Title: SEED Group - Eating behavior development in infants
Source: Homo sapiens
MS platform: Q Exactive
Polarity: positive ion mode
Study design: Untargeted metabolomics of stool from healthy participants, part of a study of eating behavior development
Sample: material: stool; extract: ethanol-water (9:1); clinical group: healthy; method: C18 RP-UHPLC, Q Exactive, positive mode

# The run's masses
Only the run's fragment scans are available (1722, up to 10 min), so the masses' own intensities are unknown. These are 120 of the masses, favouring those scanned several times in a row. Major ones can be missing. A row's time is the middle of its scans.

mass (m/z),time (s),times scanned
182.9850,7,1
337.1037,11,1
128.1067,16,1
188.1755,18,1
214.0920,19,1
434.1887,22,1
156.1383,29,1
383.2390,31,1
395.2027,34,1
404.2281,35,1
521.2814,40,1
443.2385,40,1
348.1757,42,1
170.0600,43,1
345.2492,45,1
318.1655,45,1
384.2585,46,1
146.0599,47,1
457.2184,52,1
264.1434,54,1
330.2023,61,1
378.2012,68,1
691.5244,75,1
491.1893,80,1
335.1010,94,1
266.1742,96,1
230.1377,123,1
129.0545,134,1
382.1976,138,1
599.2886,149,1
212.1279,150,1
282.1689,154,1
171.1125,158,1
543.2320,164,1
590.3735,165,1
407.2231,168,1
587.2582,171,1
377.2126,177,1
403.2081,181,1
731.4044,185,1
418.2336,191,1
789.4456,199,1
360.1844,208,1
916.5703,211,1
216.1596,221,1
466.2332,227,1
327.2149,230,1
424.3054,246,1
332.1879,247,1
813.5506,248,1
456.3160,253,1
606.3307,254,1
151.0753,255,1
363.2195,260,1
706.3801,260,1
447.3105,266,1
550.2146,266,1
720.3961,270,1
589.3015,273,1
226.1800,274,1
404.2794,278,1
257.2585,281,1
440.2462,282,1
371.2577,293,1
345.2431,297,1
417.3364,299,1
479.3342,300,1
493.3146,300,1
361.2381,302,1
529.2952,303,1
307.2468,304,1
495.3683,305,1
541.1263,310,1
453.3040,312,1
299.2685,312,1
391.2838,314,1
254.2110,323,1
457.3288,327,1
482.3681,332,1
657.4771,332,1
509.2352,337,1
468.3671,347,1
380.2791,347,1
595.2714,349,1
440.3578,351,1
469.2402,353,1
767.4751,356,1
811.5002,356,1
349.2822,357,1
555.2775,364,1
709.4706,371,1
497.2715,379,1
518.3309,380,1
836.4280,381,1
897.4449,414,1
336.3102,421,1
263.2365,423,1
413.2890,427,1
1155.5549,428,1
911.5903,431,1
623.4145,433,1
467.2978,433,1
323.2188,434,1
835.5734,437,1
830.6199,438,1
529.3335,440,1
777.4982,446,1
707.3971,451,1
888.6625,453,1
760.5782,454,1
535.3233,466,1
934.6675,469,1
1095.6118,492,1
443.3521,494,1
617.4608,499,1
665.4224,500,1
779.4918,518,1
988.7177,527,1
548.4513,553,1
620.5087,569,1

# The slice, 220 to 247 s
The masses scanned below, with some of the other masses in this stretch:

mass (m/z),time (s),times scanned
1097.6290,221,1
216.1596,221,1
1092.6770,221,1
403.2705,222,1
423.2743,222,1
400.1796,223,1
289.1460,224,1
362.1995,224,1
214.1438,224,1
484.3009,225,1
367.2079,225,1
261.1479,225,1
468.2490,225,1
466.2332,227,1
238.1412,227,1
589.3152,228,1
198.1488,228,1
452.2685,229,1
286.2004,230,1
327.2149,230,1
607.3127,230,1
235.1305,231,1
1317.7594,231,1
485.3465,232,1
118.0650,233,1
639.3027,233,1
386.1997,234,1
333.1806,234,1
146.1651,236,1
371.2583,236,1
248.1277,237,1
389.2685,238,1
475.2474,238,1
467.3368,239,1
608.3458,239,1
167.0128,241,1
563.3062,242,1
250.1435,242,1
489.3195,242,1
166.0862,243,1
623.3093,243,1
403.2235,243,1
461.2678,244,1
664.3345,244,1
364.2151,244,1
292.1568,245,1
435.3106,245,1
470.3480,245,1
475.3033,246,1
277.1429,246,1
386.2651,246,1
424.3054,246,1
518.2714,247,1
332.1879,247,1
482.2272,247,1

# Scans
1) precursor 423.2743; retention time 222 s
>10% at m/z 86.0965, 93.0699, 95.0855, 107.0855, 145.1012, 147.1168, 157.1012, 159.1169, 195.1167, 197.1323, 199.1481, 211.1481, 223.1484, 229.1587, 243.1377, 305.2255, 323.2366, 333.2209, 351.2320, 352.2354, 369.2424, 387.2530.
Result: Precursor loses 2 H2O to 387.2530, 3 H2O to 369.2424. Small ions: 159.1169 C12H15+, 157.1012 C12H13+, 147.1168 C11H15+, 145.1012 C11H13+, 107.0855 C8H11+, 95.0855 C7H11+, 93.0699 C7H9+, 86.0965 C5H12N+. Formula candidates: C25H35N4O2+ 0.11. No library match.

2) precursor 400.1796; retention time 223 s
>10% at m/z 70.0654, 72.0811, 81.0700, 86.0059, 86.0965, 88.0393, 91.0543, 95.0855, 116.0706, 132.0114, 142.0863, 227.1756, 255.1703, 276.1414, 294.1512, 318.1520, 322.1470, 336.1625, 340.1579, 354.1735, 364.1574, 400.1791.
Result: Precursor loses CH2O2 to 354.1735, C2H4O2 to 340.1579. Small ions: 142.0863 C7H12NO2+, 116.0706 C5H10NO2+, 95.0855 C7H11+, 91.0543 C7H7+, 88.0393 C3H6NO2+, 86.0965 C5H12N+, 81.0700 C6H9+, 72.0811 C4H10N+, 70.0654 C4H8N+. Often a marker: 86.0965 (leucine or isoleucine immonium); isomers are possible. Formula candidates: C19H30NO6S+ 0.12. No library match.

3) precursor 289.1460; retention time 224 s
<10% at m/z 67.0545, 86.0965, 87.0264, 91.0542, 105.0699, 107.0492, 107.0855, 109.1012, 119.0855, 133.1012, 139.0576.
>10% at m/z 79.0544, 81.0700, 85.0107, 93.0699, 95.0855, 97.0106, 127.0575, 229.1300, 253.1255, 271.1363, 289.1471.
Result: Precursor loses H2O to 271.1363, 2 H2O to 253.1255. Formula candidates: C14H25O4S+ 0.84. If right, neutral C14H24O4S, [M+H]+. Under C14H25O4S+: assigned product ions: 271.1363 C14H23O3S+, 253.1255 C14H21O2S+, 139.0576 C8H11S+, 127.0575 C7H11S+, 119.0855 C9H11+, 109.1012 C8H13+, 107.0855 C8H11+, 107.0492 C7H7O+, 105.0699 C8H9+, 97.0106 C5H5S+, 95.0855 C7H11+, 93.0699 C7H9+, 91.0542 C7H7+, 87.0264 C4H7S+, 85.0107 C4H5S+, 81.0700 C6H9+, 79.0544 C6H7+, 67.0545 C5H7+. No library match.

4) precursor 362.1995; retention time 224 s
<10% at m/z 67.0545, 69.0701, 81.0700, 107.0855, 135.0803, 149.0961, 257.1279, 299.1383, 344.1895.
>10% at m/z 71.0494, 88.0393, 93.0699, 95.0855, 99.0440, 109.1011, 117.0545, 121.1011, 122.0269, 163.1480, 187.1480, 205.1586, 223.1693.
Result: C17H32NO5S+; most likely C17H31NO5S as [M+H]+. No structure assigned. (p = 0.78).
Peaks: 344.1895 C17H30NO4S+ loss of H2O | 223.1693 C14H23O2+ loss of C3H9NO3S | 205.1586 C14H21O+ | 187.1480 C14H19+ | 163.1480 C12H19+ loss of C5H13NO5S | 149.0961 C10H13O+ | 135.0803 C9H11O+ | 122.0269 C3H8NO2S+ | 121.1011 C9H13+ | 117.0545 C5H9O3+ | 109.1011 C8H13+ | 107.0855 C8H11+ | 99.0440 C5H7O2+ | 95.0855 C7H11+ | 93.0699 C7H9+ | 88.0393 C3H6NO2+ | 81.0700 C6H9+ | 71.0494 C4H7O+ | 69.0701 C5H9+ | 67.0545 C5H7+

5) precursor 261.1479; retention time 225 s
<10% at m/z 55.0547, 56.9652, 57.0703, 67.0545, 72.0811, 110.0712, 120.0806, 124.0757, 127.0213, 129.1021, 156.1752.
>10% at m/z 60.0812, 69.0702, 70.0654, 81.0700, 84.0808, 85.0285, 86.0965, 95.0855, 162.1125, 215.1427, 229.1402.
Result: Precursor loses CH2O2 to 215.1427. Small ions: 156.1752 C10H22N+, 129.1021 C6H13N2O+, 124.0757 C7H10NO+, 110.0712 C5H8N3+, 95.0855 C7H11+, 86.0965 C5H12N+, 85.0285 C4H5O2+, 84.0808 C5H10N+, 81.0700 C6H9+, 72.0811 C4H10N+, 70.0654 C4H8N+, 69.0702 C5H9+, 67.0545 C5H7+, 60.0812 C3H10N+, 57.0703 C4H9+, 55.0547 C4H7+. Often a marker: 86.0965 (leucine or isoleucine immonium), 85.0285 (the acylcarnitine marker), 84.0808 (lysine or pipecolate immonium); isomers are possible. No confident formula. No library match.

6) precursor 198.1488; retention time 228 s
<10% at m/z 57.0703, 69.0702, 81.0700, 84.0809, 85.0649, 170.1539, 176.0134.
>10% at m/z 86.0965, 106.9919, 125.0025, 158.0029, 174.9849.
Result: Best ion formula, uncertain: C11H20NO2+. (p = 0.76).
Peaks: 170.1539 C10H20NO+ loss of CO | 86.0965 C5H12N+ loss of C6H8O2 | 85.0649 C5H9O+ loss of C6H11NO | 69.0702 C5H9+ loss of C6H11NO2 | 57.0703 C4H9+ loss of C7H11NO2

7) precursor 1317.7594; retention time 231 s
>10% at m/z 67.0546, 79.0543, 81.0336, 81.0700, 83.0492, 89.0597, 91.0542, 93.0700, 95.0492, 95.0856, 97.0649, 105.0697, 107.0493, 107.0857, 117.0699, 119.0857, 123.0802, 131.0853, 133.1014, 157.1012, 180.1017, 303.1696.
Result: C60H117O30+; most likely C30H58O15 as [2M+H]+. No structure assigned. This ion alone may not settle the call. (p = 0.83).
Peaks: 157.1012 C12H13+ | 131.0853 C10H11+ | 123.0802 C8H11O+ | 119.0857 C9H11+ | 117.0699 C9H9+ | 107.0857 C8H11+ | 107.0493 C7H7O+ | 105.0697 C8H9+ | 97.0649 C6H9O+ | 95.0856 C7H11+ | 95.0492 C6H7O+ | 93.0700 C7H9+ | 91.0542 C7H7+ | 89.0597 C4H9O2+ | 83.0492 C5H7O+ | 81.0700 C6H9+ | 81.0336 C5H5O+ | 79.0543 C6H7+ | 67.0546 C5H7+

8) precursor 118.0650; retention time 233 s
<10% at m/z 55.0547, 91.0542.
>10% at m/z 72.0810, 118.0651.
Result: Composition C8H8N+; not identified further.

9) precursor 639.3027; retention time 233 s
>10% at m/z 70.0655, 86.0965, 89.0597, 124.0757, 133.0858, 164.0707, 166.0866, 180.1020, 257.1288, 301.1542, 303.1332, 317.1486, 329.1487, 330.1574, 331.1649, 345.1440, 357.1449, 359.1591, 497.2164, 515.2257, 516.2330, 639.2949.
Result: Small ions: 166.0866 C9H12NO2+, 124.0757 C7H10NO+, 89.0597 C4H9O2+, 86.0965 C5H12N+, 70.0655 C4H8N+. Often a marker: 89.0597 (polyethylene glycol unit), 86.0965 (leucine or isoleucine immonium), 70.0655 (proline immonium); isomers are possible. No confident formula. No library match.

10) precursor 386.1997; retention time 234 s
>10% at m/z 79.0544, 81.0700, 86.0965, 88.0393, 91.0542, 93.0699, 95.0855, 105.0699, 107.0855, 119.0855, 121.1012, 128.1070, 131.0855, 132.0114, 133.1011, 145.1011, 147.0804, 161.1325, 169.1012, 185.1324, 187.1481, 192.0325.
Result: Best ion formula, uncertain: C19H32NO5S+. (p = 0.53).
Peaks: 192.0325 C6H10NO4S+ loss of C13H22O | 187.1481 C14H19+ loss of C5H13NO5S | 185.1324 C14H17+ | 169.1012 C13H13+ | 161.1325 C12H17+ | 147.0804 C10H11O+ | 145.1011 C11H13+ | 132.0114 C4H6NO2S+ | 131.0855 C10H11+ | 128.1070 C7H14NO+ | 121.1012 C9H13+ | 119.0855 C9H11+ | 107.0855 C8H11+ | 105.0699 C8H9+ | 95.0855 C7H11+ | 93.0699 C7H9+ | 91.0542 C7H7+ | 88.0393 C3H6NO2+ | 86.0965 C5H12N+ | 81.0700 C6H9+ | 79.0544 C6H7+
Possible structures for C19H31NO5S [M+H]+ (probability): CC1CCCC=CC2CCCC2C(O)C(SCC(N)C(=O)O)CC(=O)O1 (in silico) (0.10) | other (0.90)

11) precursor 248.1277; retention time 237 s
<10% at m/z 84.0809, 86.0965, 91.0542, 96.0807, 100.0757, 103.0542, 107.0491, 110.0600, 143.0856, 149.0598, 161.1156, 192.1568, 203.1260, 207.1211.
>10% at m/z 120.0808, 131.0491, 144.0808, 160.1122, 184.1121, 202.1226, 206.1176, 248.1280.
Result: C14H18NO3+; most likely C14H17NO3 as [M+H]+. No structure assigned. (p = 0.99). Class: Carboxylic acids and derivatives.
Peaks: 248.1280 C14H18NO3+ precursor | 206.1176 C12H16NO2+ loss of C2H2O | 202.1226 C13H16NO+ loss of CH2O2 | 184.1121 C13H14N+ loss of CH2O2 + H2O | 160.1122 C11H14N+ loss of C3H4O3 | 149.0598 C9H9O2+ loss of C5H9NO | 144.0808 C10H10N+ loss of C4H8O3 | 143.0856 C11H11+ loss of C3H7NO3 | 131.0491 C9H7O+ loss of C5H11NO2 | 120.0808 C8H10N+ loss of C6H8O3 | 110.0600 C6H8NO+ loss of C8H10O2 | 107.0491 C7H7O+ loss of C7H11NO2 | 103.0542 C8H7+ loss of C6H11NO3 | 100.0757 C5H10NO+ loss of C9H8O2 | 96.0807 C6H10N+ loss of C8H8O3 | 91.0542 C7H7+ loss of C7H11NO3 | 86.0965 C5H12N+ loss of C9H6O3 | 84.0809 C5H10N+ loss of C9H8O3
Possible structures for C14H17NO3 [M+H]+ (probability): 2-(4-oxopent-2-en-2-ylamino)-3-phenylpropanoic acid, CC(=O)C=C(C)NC(Cc1ccccc1)C(=O)O (0.44) | other (0.56)

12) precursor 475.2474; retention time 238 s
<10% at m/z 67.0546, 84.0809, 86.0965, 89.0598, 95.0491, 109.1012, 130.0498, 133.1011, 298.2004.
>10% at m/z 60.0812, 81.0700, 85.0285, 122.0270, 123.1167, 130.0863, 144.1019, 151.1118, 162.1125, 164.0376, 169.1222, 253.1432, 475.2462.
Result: C22H39N2O7S+; most likely C22H38N2O7S as [M+H]+. No structure assigned. (p = 0.79).
Peaks: 475.2462 C22H39N2O7S+ precursor | 253.1432 C14H21O4+ | 169.1222 C10H17O2+ | 164.0376 C5H10NO3S+ | 162.1125 C7H16NO3+ | 151.1118 C10H15O+ | 144.1019 C7H14NO2+ | 130.0863 C6H12NO2+ | 123.1167 C9H15+ | 122.0270 C3H8NO2S+ | 109.1012 C8H13+ | 95.0491 C6H7O+ | 86.0965 C5H12N+ | 85.0285 C4H5O2+ | 84.0809 C5H10N+ | 81.0700 C6H9+ | 67.0546 C5H7+ | 60.0812 C3H10N+
Possible structures for C22H38N2O7S [M+H]+ (probability): CCCCCC=CC(CC(=O)OC(CC(=O)[O-])C[N+](C)(C)C)SCC(NC(C)=O)C(=O)O (in silico) (0.15) | other (0.85)

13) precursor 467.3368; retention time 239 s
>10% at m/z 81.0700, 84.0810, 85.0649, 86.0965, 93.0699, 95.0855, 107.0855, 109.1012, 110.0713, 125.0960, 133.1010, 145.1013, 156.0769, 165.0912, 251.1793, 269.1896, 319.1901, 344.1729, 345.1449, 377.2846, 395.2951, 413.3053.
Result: Precursor loses 3 H2O to 413.3053. Small ions: 156.0769 C6H10N3O2+, 145.1013 C11H13+, 125.0960 C8H13O+, 110.0713 C5H8N3+, 109.1012 C8H13+, 107.0855 C8H11+, 95.0855 C7H11+, 93.0699 C7H9+, 86.0965 C5H12N+, 85.0649 C5H9O+, 84.0810 C5H10N+, 81.0700 C6H9+. Often a marker: 110.0713 (histidine immonium), 86.0965 (leucine or isoleucine immonium), 84.0810 (lysine or pipecolate immonium); isomers are possible. No confident formula. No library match.

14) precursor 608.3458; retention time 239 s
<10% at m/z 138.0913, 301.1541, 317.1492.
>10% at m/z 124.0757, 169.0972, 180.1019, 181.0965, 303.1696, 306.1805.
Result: Small ions: 169.0972 C8H13N2O2+, 124.0757 C7H10NO+. No confident formula. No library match.

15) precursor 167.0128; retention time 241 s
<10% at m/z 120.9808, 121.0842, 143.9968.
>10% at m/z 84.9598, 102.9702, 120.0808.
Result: Reads as calcium adduct ion (CaC5H7N2O2+). (p = 0.86)

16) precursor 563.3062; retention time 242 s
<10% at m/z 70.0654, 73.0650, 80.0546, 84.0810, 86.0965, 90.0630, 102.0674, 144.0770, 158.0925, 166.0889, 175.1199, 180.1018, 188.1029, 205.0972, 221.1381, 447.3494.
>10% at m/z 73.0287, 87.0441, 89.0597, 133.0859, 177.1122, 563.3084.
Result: Small ions: 158.0925 C6H12N3O2+, 89.0597 C4H9O2+, 87.0441 C4H7O2+, 86.0965 C5H12N+, 73.0650 C4H9O+, 73.0287 C3H5O2+, 70.0654 C4H8N+. Often a marker: 89.0597 (polyethylene glycol unit); isomers are possible. Formula candidates: C28H43N4O8+ 0.15. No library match.

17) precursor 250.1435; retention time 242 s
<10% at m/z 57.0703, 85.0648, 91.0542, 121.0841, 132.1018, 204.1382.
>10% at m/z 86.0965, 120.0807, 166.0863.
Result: Composition C14H20NO3+; not identified further. (p = 1.00). Class: Carboxylic acids and derivatives.
Peaks: 204.1382 C13H18NO+ loss of CH2O2 | 166.0863 C9H12NO2+ loss of C5H8O | 132.1018 C6H14NO2+ loss of C8H6O | 120.0807 C8H10N+ loss of C6H10O3 | 91.0542 C7H7+ loss of C7H13NO3 | 86.0965 C5H12N+ loss of C9H8O3 | 85.0648 C5H9O+ loss of C9H11NO2 | 57.0703 C4H9+ loss of C10H11NO3

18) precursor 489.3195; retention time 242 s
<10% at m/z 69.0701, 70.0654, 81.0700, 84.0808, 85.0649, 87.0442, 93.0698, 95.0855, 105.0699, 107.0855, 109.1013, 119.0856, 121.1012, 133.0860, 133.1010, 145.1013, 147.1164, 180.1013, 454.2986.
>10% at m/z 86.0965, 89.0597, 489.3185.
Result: Small ions: 147.1164 C11H15+, 145.1013 C11H13+, 121.1012 C9H13+, 119.0856 C9H11+, 109.1013 C8H13+, 107.0855 C8H11+, 105.0699 C8H9+, 95.0855 C7H11+, 93.0698 C7H9+, 89.0597 C4H9O2+, 87.0442 C4H7O2+, 86.0965 C5H12N+, 85.0649 C5H9O+, 84.0808 C5H10N+, 81.0700 C6H9+, 70.0654 C4H8N+, 69.0701 C5H9+. Often a marker: 89.0597 (polyethylene glycol unit), 86.0965 (leucine or isoleucine immonium), 84.0808 (lysine or pipecolate immonium); isomers are possible. No confident formula. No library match.

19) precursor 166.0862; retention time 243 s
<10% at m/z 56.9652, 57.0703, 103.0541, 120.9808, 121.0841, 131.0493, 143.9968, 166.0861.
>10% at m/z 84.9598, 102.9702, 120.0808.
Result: C9H12NO2+; most likely C9H11NO2 as [M+H]+. No structure assigned. Much of the strong signal is not assigned to this ion.

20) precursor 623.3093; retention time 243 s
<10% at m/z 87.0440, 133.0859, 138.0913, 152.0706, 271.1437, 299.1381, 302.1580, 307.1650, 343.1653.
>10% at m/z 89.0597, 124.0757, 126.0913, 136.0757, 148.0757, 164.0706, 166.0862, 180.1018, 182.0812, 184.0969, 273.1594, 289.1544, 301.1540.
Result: Best ion formula, uncertain: C33H43N4O8+. This scan alone may not settle the call. (p = 0.59).
Peaks: 343.1653 C19H23N2O4+ | 307.1650 C16H23N2O4+ | 301.1540 C17H21N2O3+ | 299.1381 C17H19N2O3+ | 289.1544 C16H21N2O3+ | 273.1594 C16H21N2O2+ | 271.1437 C16H19N2O2+ | 184.0969 C9H14NO3+ | 182.0812 C9H12NO3+ | 180.1018 C10H14NO2+ | 166.0862 C9H12NO2+ | 164.0706 C9H10NO2+ | 152.0706 C8H10NO2+ | 148.0757 C9H10NO+ | 138.0913 C8H12NO+ | 136.0757 C8H10NO+ | 126.0913 C7H12NO+ | 124.0757 C7H10NO+ | 87.0440 C4H7O2+

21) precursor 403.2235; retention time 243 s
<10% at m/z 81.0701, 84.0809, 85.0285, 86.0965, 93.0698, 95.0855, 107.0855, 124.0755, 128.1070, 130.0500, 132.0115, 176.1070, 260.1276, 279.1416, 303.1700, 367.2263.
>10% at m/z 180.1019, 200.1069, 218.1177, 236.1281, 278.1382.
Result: Small ions: 124.0755 C7H10NO+, 86.0965 C5H12N+. Formula candidates: C22H31N2O5+ 0.17. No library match.

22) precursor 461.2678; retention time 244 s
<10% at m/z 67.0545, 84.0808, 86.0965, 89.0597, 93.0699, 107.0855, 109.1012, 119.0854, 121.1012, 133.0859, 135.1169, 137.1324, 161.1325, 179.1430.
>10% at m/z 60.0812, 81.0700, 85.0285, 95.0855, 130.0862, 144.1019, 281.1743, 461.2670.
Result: Formula candidates: C22H41N2O6S+ 0.59. Under C22H41N2O6S+: fragments: 281.1743 C16H25O4+, 179.1430 C12H19O+, 161.1325 C12H17+, 144.1019 C7H14NO2+, 137.1324 C10H17+, 130.0862 C6H12NO2+, 119.0854 C9H11+, 109.1012 C8H13+, 95.0855 C7H11+, 86.0965 C5H12N+, 85.0285 C4H5O2+, 84.0808 C5H10N+, 81.0700 C6H9+, 60.0812 C3H10N+. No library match.

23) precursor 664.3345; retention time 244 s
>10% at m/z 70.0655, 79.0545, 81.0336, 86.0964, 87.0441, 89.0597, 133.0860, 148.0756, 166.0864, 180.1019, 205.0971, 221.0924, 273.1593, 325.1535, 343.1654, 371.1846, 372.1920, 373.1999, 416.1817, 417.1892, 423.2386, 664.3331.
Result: Small ions: 89.0597 C4H9O2+, 87.0441 C4H7O2+, 86.0964 C5H12N+, 81.0336 C5H5O+, 79.0545 C6H7+, 70.0655 C4H8N+. Often a marker: 89.0597 (polyethylene glycol unit), 86.0964 (leucine or isoleucine immonium), 70.0655 (proline immonium); isomers are possible. No confident formula. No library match.

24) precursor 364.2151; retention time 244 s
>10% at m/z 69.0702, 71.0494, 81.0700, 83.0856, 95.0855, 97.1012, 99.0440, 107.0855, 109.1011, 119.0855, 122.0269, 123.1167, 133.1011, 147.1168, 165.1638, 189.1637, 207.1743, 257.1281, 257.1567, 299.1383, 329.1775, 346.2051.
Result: C17H34NO5S+; most likely C17H33NO5S as [M+H]+. No structure assigned. (p = 0.96). Class: Carboxylic acids and derivatives.
Peaks: 346.2051 C17H32NO4S+ loss of H2O | 329.1775 C17H29O4S+ loss of H2O + NH3 | 257.1567 C14H25O2S+ loss of C3H9NO3 | 207.1743 C14H23O+ | 189.1637 C14H21+ | 165.1638 C12H21+ loss of C5H13NO5S | 147.1168 C11H15+ | 123.1167 C9H15+ | 122.0269 C3H8NO2S+ | 119.0855 C9H11+ | 109.1011 C8H13+ | 107.0855 C8H11+ | 99.0440 C5H7O2+ | 97.1012 C7H13+ | 95.0855 C7H11+ | 83.0856 C6H11+ | 81.0700 C6H9+ | 71.0494 C4H7O+ | 69.0702 C5H9+

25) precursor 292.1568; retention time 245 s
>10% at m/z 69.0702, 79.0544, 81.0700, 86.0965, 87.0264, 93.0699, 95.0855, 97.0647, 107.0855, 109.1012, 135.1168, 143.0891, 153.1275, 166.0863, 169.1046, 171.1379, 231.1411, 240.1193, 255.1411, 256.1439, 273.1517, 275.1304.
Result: C13H26NO4S+; most likely C13H22O4S as [M+NH4]+. No structure assigned. This scan alone may not settle the call. (p = 0.73).
Peaks: 275.1304 C13H23O4S+ loss of NH3 | 231.1411 C12H23O2S+ loss of CH3NO2 | 171.1379 C10H19O2+ loss of C3H7NO2S | 169.1046 C10H17S+ loss of C3H9NO4 | 153.1275 C10H17O+ loss of C3H9NO3S | 143.0891 C8H15S+ loss of C5H11NO4 | 135.1168 C10H15+ | 109.1012 C8H13+ loss of C5H13NO4S | 107.0855 C8H11+ | 97.0647 C6H9O+ loss of C7H17NO3S | 95.0855 C7H11+ loss of C6H15NO4S | 93.0699 C7H9+ | 87.0264 C4H7S+ | 81.0700 C6H9+ | 79.0544 C6H7+ | 69.0702 C5H9+

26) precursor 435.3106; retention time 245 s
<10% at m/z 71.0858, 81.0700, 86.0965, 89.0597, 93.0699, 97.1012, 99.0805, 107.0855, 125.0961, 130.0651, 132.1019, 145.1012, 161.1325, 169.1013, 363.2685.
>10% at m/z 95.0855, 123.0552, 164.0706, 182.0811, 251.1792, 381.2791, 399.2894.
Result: Best ion formula, uncertain: C26H43O5+. This scan alone may not settle the call. Much of the strong signal is not assigned to this ion.

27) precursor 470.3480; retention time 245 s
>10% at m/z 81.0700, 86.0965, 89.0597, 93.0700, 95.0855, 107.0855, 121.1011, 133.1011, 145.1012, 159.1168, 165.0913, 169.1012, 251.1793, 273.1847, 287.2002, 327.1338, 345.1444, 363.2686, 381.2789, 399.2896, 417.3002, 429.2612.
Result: C26H48NO6+; most likely C26H44O6 as [M+NH4]+. No structure assigned. (p = 0.91). Class: Steroids and steroid derivatives.
Peaks: 417.3002 C26H41O4+ loss of 2 H2O + NH3 | 399.2896 C26H39O3+ | 381.2789 C26H37O2+ | 251.1793 C19H23+ | 169.1012 C13H13+ | 165.0913 C10H13O2+ | 159.1168 C12H15+ | 145.1012 C11H13+ | 121.1011 C9H13+ | 107.0855 C8H11+ | 95.0855 C7H11+ | 93.0700 C7H9+ | 81.0700 C6H9+
Possible structures for C26H44O6 [M+NH4]+ (probability): CCC1C(O)C2C(CC(O)C3(C)C2CC(O)C3C(C)CCC(=O)O)C2(C)CCC(O)CC12 (0.09) | CC(C=CC(C)C1CC(O)C2C1(C)CCC1C3(C)CCC(O)C(O)C3C(O)CC12O)CO (0.03) | other (0.88)

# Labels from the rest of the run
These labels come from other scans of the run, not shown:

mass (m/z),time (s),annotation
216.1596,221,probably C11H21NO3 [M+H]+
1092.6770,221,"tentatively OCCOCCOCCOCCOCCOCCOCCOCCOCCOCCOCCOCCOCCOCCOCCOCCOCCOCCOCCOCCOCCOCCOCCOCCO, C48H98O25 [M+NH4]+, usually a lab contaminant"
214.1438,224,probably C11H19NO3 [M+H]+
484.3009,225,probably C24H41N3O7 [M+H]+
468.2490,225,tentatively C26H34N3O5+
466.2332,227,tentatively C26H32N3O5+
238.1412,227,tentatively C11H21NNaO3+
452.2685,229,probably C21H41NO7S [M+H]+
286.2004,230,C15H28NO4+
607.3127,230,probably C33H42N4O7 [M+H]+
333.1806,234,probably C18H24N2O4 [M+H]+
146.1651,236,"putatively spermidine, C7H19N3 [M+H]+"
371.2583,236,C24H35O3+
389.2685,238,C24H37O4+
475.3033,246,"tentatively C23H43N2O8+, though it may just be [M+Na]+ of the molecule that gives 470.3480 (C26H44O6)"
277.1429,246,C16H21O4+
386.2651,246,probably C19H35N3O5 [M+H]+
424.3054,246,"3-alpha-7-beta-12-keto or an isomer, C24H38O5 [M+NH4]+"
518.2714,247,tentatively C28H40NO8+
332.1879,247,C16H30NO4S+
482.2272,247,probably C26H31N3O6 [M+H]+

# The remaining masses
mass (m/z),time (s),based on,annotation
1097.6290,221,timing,"probably [M+Na]+ of the molecule that gives 1092.6770 (C48H98O25), usually a lab contaminant"
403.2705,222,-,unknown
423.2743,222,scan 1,unknown
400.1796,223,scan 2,unknown
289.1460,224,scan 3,unknown
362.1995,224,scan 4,probably C17H31NO5S [M+H]+
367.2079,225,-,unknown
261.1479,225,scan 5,unknown
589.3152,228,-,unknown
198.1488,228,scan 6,tentatively C11H20NO2+
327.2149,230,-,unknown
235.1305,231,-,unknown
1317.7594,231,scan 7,probably C30H58O15 [2M+H]+
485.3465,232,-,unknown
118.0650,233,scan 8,probably C8H8N+
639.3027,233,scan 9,unknown
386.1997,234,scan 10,tentatively C19H32NO5S+
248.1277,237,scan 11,probably C14H17NO3 [M+H]+
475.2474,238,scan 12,probably C22H38N2O7S [M+H]+
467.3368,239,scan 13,unknown
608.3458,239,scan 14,unknown
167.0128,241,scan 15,probably a calcium adduct ion
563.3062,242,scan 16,unknown
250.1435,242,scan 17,C14H20NO3+
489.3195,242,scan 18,unknown
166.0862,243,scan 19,probably C9H11NO2 [M+H]+ (the spectrum may be mixed)
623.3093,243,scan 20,tentatively C33H43N4O8+
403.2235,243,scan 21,unknown
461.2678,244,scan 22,unknown
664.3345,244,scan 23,unknown
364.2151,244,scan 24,probably C17H33NO5S [M+H]+
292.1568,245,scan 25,probably C13H22O4S [M+NH4]+
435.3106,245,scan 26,tentatively C26H43O5+ (the spectrum may be mixed)
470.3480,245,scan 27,probably C26H44O6 [M+NH4]+

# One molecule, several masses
- At 221 s, 2 masses probably come from one molecule, tentatively OCCOCCOCCOCCOCCOCCOCCOCCOCCOCCOCCOCCOCCOCCOCCOCCOCCOCCOCCOCCOCCOCCOCCOCCO (C48H98O25), usually a lab contaminant: 1092.6770 [M+NH4]+ and 1097.6290 [M+Na]+.